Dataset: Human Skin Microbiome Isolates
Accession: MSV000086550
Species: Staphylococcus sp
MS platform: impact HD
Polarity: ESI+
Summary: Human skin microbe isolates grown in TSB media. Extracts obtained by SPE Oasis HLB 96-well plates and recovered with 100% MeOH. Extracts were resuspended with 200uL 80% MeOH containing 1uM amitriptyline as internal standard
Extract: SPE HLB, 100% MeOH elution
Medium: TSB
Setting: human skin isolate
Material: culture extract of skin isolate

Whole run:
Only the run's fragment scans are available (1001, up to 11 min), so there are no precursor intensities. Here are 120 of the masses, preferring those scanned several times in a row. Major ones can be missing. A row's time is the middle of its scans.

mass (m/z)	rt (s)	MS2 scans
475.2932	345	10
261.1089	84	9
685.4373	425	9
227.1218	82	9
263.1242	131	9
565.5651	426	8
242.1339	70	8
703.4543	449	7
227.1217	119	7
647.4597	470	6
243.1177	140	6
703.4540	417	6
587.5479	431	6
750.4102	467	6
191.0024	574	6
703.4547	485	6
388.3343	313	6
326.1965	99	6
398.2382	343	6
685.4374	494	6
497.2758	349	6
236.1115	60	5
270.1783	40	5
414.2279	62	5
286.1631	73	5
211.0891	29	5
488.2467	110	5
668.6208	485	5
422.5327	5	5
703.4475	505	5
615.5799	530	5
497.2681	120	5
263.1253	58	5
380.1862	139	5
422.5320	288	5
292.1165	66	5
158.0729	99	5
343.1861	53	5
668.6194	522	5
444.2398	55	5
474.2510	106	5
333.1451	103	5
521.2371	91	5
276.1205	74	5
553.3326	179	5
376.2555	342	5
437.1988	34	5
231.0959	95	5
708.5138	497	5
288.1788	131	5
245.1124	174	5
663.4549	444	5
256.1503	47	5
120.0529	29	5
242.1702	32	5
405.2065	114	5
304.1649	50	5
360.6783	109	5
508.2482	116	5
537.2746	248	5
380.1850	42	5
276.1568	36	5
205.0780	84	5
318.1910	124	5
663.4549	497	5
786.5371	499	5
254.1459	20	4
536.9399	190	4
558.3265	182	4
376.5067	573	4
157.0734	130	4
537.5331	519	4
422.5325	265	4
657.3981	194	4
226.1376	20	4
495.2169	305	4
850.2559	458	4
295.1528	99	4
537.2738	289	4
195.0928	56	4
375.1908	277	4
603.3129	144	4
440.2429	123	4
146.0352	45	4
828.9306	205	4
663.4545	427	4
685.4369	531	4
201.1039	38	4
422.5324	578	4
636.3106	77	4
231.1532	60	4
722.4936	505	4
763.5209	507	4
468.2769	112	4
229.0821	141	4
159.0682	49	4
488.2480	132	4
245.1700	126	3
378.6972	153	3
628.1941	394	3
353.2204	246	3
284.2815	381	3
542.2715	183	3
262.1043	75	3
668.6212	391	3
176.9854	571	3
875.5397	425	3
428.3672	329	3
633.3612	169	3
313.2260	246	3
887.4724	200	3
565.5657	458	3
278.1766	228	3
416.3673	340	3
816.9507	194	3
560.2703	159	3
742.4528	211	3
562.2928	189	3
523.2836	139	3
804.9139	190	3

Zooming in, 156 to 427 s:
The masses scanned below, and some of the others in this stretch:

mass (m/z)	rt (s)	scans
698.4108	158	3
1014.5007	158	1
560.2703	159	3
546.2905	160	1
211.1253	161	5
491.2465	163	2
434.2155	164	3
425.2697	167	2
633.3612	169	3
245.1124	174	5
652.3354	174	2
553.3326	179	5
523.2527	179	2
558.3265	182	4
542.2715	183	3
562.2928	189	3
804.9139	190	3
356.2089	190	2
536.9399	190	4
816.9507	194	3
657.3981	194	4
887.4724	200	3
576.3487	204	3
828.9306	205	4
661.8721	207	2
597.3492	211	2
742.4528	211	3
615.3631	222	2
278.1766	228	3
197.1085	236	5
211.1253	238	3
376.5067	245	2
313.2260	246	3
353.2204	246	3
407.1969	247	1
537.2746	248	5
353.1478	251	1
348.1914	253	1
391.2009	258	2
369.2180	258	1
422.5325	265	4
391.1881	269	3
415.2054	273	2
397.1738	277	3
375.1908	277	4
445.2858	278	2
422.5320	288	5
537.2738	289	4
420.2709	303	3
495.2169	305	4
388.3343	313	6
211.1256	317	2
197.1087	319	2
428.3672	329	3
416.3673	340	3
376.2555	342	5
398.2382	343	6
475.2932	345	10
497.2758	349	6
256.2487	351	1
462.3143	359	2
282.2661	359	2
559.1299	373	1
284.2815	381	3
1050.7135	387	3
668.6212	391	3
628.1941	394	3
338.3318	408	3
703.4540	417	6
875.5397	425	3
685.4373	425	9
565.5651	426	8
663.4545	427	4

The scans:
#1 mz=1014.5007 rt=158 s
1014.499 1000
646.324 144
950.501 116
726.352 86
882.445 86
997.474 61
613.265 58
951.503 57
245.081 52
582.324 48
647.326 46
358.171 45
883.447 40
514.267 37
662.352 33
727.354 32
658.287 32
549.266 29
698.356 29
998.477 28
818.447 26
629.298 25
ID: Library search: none. Formula: undetermined. Precursor loses NH3 to 997.474.

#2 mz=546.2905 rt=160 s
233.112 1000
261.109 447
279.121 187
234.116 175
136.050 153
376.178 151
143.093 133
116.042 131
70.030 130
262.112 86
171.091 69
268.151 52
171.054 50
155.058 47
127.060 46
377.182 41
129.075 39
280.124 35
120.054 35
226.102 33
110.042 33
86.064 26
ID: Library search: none. Formula: undetermined. By mass alone: 171.091 C11H11N2+, 143.093 C5H11N4O+.

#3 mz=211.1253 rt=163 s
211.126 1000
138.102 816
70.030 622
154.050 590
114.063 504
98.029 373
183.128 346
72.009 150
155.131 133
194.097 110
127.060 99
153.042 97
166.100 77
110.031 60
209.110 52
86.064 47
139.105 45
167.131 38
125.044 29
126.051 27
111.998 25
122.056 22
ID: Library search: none. Formula: undetermined. Precursor loses NH3 to 194.097.

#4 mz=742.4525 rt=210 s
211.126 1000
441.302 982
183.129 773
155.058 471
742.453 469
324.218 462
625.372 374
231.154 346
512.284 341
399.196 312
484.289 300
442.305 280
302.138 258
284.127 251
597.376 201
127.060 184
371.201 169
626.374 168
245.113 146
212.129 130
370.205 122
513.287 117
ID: Tentative composition C38H60N7O8+. This spectrum alone may not be enough to confirm it.
Structure candidates for C38H59N7O8 [M+H]+, most likely first: 13% CCC(C)C(NC(=O)C(NC(=O)C1CCCN1C(=O)C(Cc1ccccc1)NC(=O)C1CCCN1C(=O)CN)C(C)CC)C(=O)NC(C(=O)O)C(C)C; 7% CCC(C)C(NC(=O)C1CCCN1C(=O)C(Cc1ccccc1)NC(=O)C1CCCN1C(=O)CN)C(=O)NC(CC(C)C)C(=O)NC(C(=O)O)C(C)C; 80% not listed
Peak assignments: 742.453 precursor; 597.376 C32H49N6O5+; 484.289 C21H38N7O6+; 399.196 C27H27O3+; 371.201 C26H27O2+; 370.205 C11H28N7O7+; 302.138 C17H20NO4+; 284.127 C15H16N4O2+•; 245.113 C10H17N2O5+; 155.058 C7H9NO3+•

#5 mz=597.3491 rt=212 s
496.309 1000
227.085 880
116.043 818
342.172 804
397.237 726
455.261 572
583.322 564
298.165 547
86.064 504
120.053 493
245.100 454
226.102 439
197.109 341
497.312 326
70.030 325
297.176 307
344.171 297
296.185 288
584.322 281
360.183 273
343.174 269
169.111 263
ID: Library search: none. Formula: undetermined.

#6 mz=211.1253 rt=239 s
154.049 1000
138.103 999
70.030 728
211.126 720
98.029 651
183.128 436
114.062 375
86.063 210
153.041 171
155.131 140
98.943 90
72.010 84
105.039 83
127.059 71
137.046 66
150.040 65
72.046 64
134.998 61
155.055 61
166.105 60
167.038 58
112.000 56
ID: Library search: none. Formula: undetermined.

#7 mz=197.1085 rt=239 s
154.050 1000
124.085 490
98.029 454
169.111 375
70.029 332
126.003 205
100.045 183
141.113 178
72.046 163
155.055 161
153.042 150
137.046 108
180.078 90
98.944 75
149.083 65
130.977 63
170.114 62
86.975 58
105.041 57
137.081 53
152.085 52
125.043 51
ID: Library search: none. Formula: undetermined.

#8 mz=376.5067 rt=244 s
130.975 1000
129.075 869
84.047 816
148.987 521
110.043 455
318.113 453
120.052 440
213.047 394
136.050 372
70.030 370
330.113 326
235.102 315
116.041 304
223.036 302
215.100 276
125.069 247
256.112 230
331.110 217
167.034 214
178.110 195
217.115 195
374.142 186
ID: Likely inorganic or metal-containing ion. This scan alone may not settle the call.

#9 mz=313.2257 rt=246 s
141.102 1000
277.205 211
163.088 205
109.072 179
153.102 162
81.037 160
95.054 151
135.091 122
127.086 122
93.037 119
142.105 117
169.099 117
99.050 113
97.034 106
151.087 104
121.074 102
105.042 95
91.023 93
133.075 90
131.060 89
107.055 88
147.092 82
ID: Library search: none. Formula: undetermined. By mass alone: 153.102 C8H13N2O+, 151.087 C8H11N2O+, 147.092 C9H11N2+, 141.102 C7H13N2O+, 135.091 C8H11N2+, 127.086 C6H11N2O+.

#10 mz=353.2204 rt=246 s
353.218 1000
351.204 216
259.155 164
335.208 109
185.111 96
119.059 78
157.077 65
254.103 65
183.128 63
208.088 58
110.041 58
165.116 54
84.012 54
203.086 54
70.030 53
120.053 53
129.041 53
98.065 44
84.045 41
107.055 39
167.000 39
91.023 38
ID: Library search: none. Formula: undetermined. Precursor loses H2O to 335.208.

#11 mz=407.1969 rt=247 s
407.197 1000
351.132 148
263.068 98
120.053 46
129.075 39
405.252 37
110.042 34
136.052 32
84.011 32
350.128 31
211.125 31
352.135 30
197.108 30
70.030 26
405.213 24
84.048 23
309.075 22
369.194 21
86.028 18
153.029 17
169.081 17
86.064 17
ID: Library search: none. Formula: undetermined. Precursor loses C4H8 to 351.132. By mass alone: 153.029 C6H5N2O3+.

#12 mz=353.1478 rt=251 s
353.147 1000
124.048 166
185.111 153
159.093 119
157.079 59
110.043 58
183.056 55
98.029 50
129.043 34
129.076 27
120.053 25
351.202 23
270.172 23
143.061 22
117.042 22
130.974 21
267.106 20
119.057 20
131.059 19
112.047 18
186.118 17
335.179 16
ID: Tentative composition C18H22N2NaO4+. This scan alone may not settle the call.

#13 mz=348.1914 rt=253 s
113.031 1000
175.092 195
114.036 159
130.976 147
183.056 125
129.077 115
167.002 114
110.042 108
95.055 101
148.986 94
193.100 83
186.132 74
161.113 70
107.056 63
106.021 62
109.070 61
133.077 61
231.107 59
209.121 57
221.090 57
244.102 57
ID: Tentative composition C18H26N3O4+. Another ion of the same compound would help confirm this. Some main peaks are unassigned, so the spectrum may be mixed.

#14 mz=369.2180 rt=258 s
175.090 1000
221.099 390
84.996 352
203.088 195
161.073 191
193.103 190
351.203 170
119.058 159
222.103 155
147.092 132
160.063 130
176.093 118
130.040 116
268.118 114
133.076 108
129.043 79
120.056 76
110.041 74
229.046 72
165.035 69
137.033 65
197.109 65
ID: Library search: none. Formula: undetermined. By mass alone: 147.092 C9H11N2+, 133.076 C8H9N2+, 130.040 C7H4N3+.

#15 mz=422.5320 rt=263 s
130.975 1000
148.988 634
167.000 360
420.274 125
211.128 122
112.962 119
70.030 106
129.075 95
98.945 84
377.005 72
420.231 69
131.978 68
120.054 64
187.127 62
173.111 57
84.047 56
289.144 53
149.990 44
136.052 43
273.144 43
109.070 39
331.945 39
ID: Likely inorganic or metal-containing ion.

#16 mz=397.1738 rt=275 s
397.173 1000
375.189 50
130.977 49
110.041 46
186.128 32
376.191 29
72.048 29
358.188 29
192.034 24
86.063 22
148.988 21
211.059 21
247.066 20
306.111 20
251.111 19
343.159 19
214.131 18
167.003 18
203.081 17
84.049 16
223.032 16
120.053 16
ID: Tentative composition C20H26N2NaO5+. This scan alone may not settle the call.

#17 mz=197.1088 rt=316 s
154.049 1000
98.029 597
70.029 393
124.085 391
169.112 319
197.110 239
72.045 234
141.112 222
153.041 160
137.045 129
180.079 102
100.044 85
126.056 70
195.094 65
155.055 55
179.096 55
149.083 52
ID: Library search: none. Formula: undetermined.

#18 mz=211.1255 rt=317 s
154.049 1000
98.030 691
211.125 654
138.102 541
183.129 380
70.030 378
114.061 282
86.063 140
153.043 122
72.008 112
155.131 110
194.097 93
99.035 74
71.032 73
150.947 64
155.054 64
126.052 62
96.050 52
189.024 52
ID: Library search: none. Formula: undetermined. Precursor loses CO to 183.129.

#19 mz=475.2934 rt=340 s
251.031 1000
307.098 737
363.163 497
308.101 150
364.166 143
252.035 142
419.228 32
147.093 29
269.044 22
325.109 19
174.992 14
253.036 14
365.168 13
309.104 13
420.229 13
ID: Tentative composition C26H35N8O+. Another ion of the same compound would help confirm this. Some main peaks are unassigned, so the spectrum may be mixed.

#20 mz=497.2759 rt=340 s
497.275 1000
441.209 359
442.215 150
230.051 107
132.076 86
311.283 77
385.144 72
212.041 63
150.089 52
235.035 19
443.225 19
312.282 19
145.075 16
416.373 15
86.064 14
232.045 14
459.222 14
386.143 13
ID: Tentative composition C26H34N8NaO+. This scan alone may not settle the call.

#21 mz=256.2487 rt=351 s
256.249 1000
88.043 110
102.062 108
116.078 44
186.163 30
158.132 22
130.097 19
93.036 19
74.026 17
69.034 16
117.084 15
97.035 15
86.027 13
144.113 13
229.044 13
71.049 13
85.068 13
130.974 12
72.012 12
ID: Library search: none. Formula: undetermined.

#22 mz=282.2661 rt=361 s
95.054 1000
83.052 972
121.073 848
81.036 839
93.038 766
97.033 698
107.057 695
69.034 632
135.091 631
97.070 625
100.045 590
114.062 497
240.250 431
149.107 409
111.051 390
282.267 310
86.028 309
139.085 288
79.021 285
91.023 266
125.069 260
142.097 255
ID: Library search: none. Formula: undetermined. By mass alone: 69.034 C4H5O+.

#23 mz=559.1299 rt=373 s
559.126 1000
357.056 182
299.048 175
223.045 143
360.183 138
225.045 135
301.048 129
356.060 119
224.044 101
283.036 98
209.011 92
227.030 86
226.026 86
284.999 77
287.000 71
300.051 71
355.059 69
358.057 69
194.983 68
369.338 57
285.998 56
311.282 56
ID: Tentative composition C26H25ClN6NaO3S+. This scan alone may not settle the call.
Structure candidates for C26H25ClN6O3S [M+Na]+, most likely first: 8% N#CCCN(C1CCCC1)S(=O)(=O)c1ccc(Nc2ncc3c(n2)-c2ccc(Cl)cc2NC(=O)C3)cc1; 3% [C-]#[N+]CCN(C1CCCC1)S(=O)(=O)c1ccc(Nc2ncc3c(n2)-c2ccc(Cl)cc2NC(=O)C3)cc1; 89% not listed
Peak assignments: 559.126 precursor; 285.998 C9H4ClN6NaO2+•; 284.999 C13H6ClN4S+; 194.983 C5H4N2NaO3S+

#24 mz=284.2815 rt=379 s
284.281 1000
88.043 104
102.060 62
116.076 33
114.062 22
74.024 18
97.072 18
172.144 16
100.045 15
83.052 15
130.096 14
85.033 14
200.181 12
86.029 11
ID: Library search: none. Formula: undetermined. By mass alone: 74.024 C2H4NO2+.

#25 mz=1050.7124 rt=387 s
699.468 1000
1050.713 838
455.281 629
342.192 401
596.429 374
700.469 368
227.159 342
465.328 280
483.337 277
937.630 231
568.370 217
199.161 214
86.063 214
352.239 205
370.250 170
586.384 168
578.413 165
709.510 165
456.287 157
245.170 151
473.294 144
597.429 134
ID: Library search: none. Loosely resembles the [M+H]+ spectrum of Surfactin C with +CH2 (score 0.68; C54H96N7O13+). Formula: undetermined.

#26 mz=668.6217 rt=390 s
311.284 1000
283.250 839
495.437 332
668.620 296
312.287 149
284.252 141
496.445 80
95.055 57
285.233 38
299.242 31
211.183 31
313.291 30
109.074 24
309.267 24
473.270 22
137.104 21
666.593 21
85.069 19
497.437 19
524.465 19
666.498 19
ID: Tentative composition C41H82NO5+. This scan alone may not settle the call.

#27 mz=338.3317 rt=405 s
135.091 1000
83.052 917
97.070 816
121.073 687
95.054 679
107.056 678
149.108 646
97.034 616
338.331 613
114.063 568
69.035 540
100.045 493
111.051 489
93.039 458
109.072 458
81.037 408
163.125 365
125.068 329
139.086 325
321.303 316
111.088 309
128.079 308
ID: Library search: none. Formula: undetermined.

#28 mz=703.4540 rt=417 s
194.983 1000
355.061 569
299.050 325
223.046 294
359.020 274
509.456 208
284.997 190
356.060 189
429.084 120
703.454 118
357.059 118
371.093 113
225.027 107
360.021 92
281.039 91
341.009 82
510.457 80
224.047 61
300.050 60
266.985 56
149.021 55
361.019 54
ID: Tentative composition C35H69NaO10P+. Another ion of the same compound would help confirm this.

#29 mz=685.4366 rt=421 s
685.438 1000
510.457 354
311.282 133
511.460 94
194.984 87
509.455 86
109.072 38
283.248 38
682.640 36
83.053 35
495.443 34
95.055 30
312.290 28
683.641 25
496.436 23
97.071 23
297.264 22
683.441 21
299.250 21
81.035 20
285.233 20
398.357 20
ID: Ion formula C42H63NaO4P+; adduct and structure open. Another ion of the same compound would help confirm this.

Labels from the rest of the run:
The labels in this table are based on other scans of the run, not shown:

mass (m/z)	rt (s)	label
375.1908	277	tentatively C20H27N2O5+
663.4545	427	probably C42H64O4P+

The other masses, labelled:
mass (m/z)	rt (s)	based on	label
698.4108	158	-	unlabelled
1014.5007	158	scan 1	unlabelled
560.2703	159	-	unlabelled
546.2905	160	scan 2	unlabelled
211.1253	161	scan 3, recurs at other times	unlabelled (perhaps background, or a peak's tail)
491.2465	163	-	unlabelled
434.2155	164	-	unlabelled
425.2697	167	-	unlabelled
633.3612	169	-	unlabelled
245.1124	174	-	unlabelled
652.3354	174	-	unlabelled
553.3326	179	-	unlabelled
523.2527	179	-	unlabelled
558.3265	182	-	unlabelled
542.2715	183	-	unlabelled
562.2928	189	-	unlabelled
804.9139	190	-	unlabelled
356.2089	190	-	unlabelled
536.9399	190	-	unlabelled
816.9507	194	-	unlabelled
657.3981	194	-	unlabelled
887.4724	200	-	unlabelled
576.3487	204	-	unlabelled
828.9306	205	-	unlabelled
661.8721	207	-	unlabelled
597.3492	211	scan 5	unlabelled
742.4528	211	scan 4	tentatively C38H60N7O8+
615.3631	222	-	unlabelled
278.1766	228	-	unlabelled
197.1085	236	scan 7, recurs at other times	unlabelled (perhaps background, or a peak's tail)
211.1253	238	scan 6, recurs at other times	unlabelled (perhaps background, or a peak's tail)
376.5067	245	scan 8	probably an inorganic or metal-containing ion
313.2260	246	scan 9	unlabelled
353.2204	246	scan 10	unlabelled
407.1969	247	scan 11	unlabelled
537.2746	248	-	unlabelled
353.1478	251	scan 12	tentatively C18H22N2NaO4+
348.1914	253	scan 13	tentatively C18H26N3O4+ (the spectrum may be mixed)
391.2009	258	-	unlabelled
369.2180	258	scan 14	unlabelled
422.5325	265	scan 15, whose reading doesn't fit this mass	unlabelled
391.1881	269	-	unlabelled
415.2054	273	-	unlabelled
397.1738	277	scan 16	tentatively C20H26N2NaO5+
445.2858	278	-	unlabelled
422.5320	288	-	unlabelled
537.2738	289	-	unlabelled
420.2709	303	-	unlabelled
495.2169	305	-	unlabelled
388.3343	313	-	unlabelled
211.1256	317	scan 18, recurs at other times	unlabelled (perhaps background, or a peak's tail)
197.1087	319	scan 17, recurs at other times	unlabelled (perhaps background, or a peak's tail)
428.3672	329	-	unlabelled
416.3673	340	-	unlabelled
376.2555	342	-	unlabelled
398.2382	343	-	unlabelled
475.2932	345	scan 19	tentatively C26H35N8O+ (the spectrum may be mixed)
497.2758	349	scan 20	tentatively C26H34N8NaO+
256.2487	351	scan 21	unlabelled
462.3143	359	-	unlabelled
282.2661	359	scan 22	unlabelled
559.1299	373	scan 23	tentatively C26H25ClN6NaO3S+
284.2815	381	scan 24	unlabelled
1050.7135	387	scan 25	unlabelled
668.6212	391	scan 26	tentatively C41H82NO5+
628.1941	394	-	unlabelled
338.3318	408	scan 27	unlabelled
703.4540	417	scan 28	tentatively C35H69NaO10P+
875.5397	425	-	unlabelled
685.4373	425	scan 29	probably C42H63NaO4P+
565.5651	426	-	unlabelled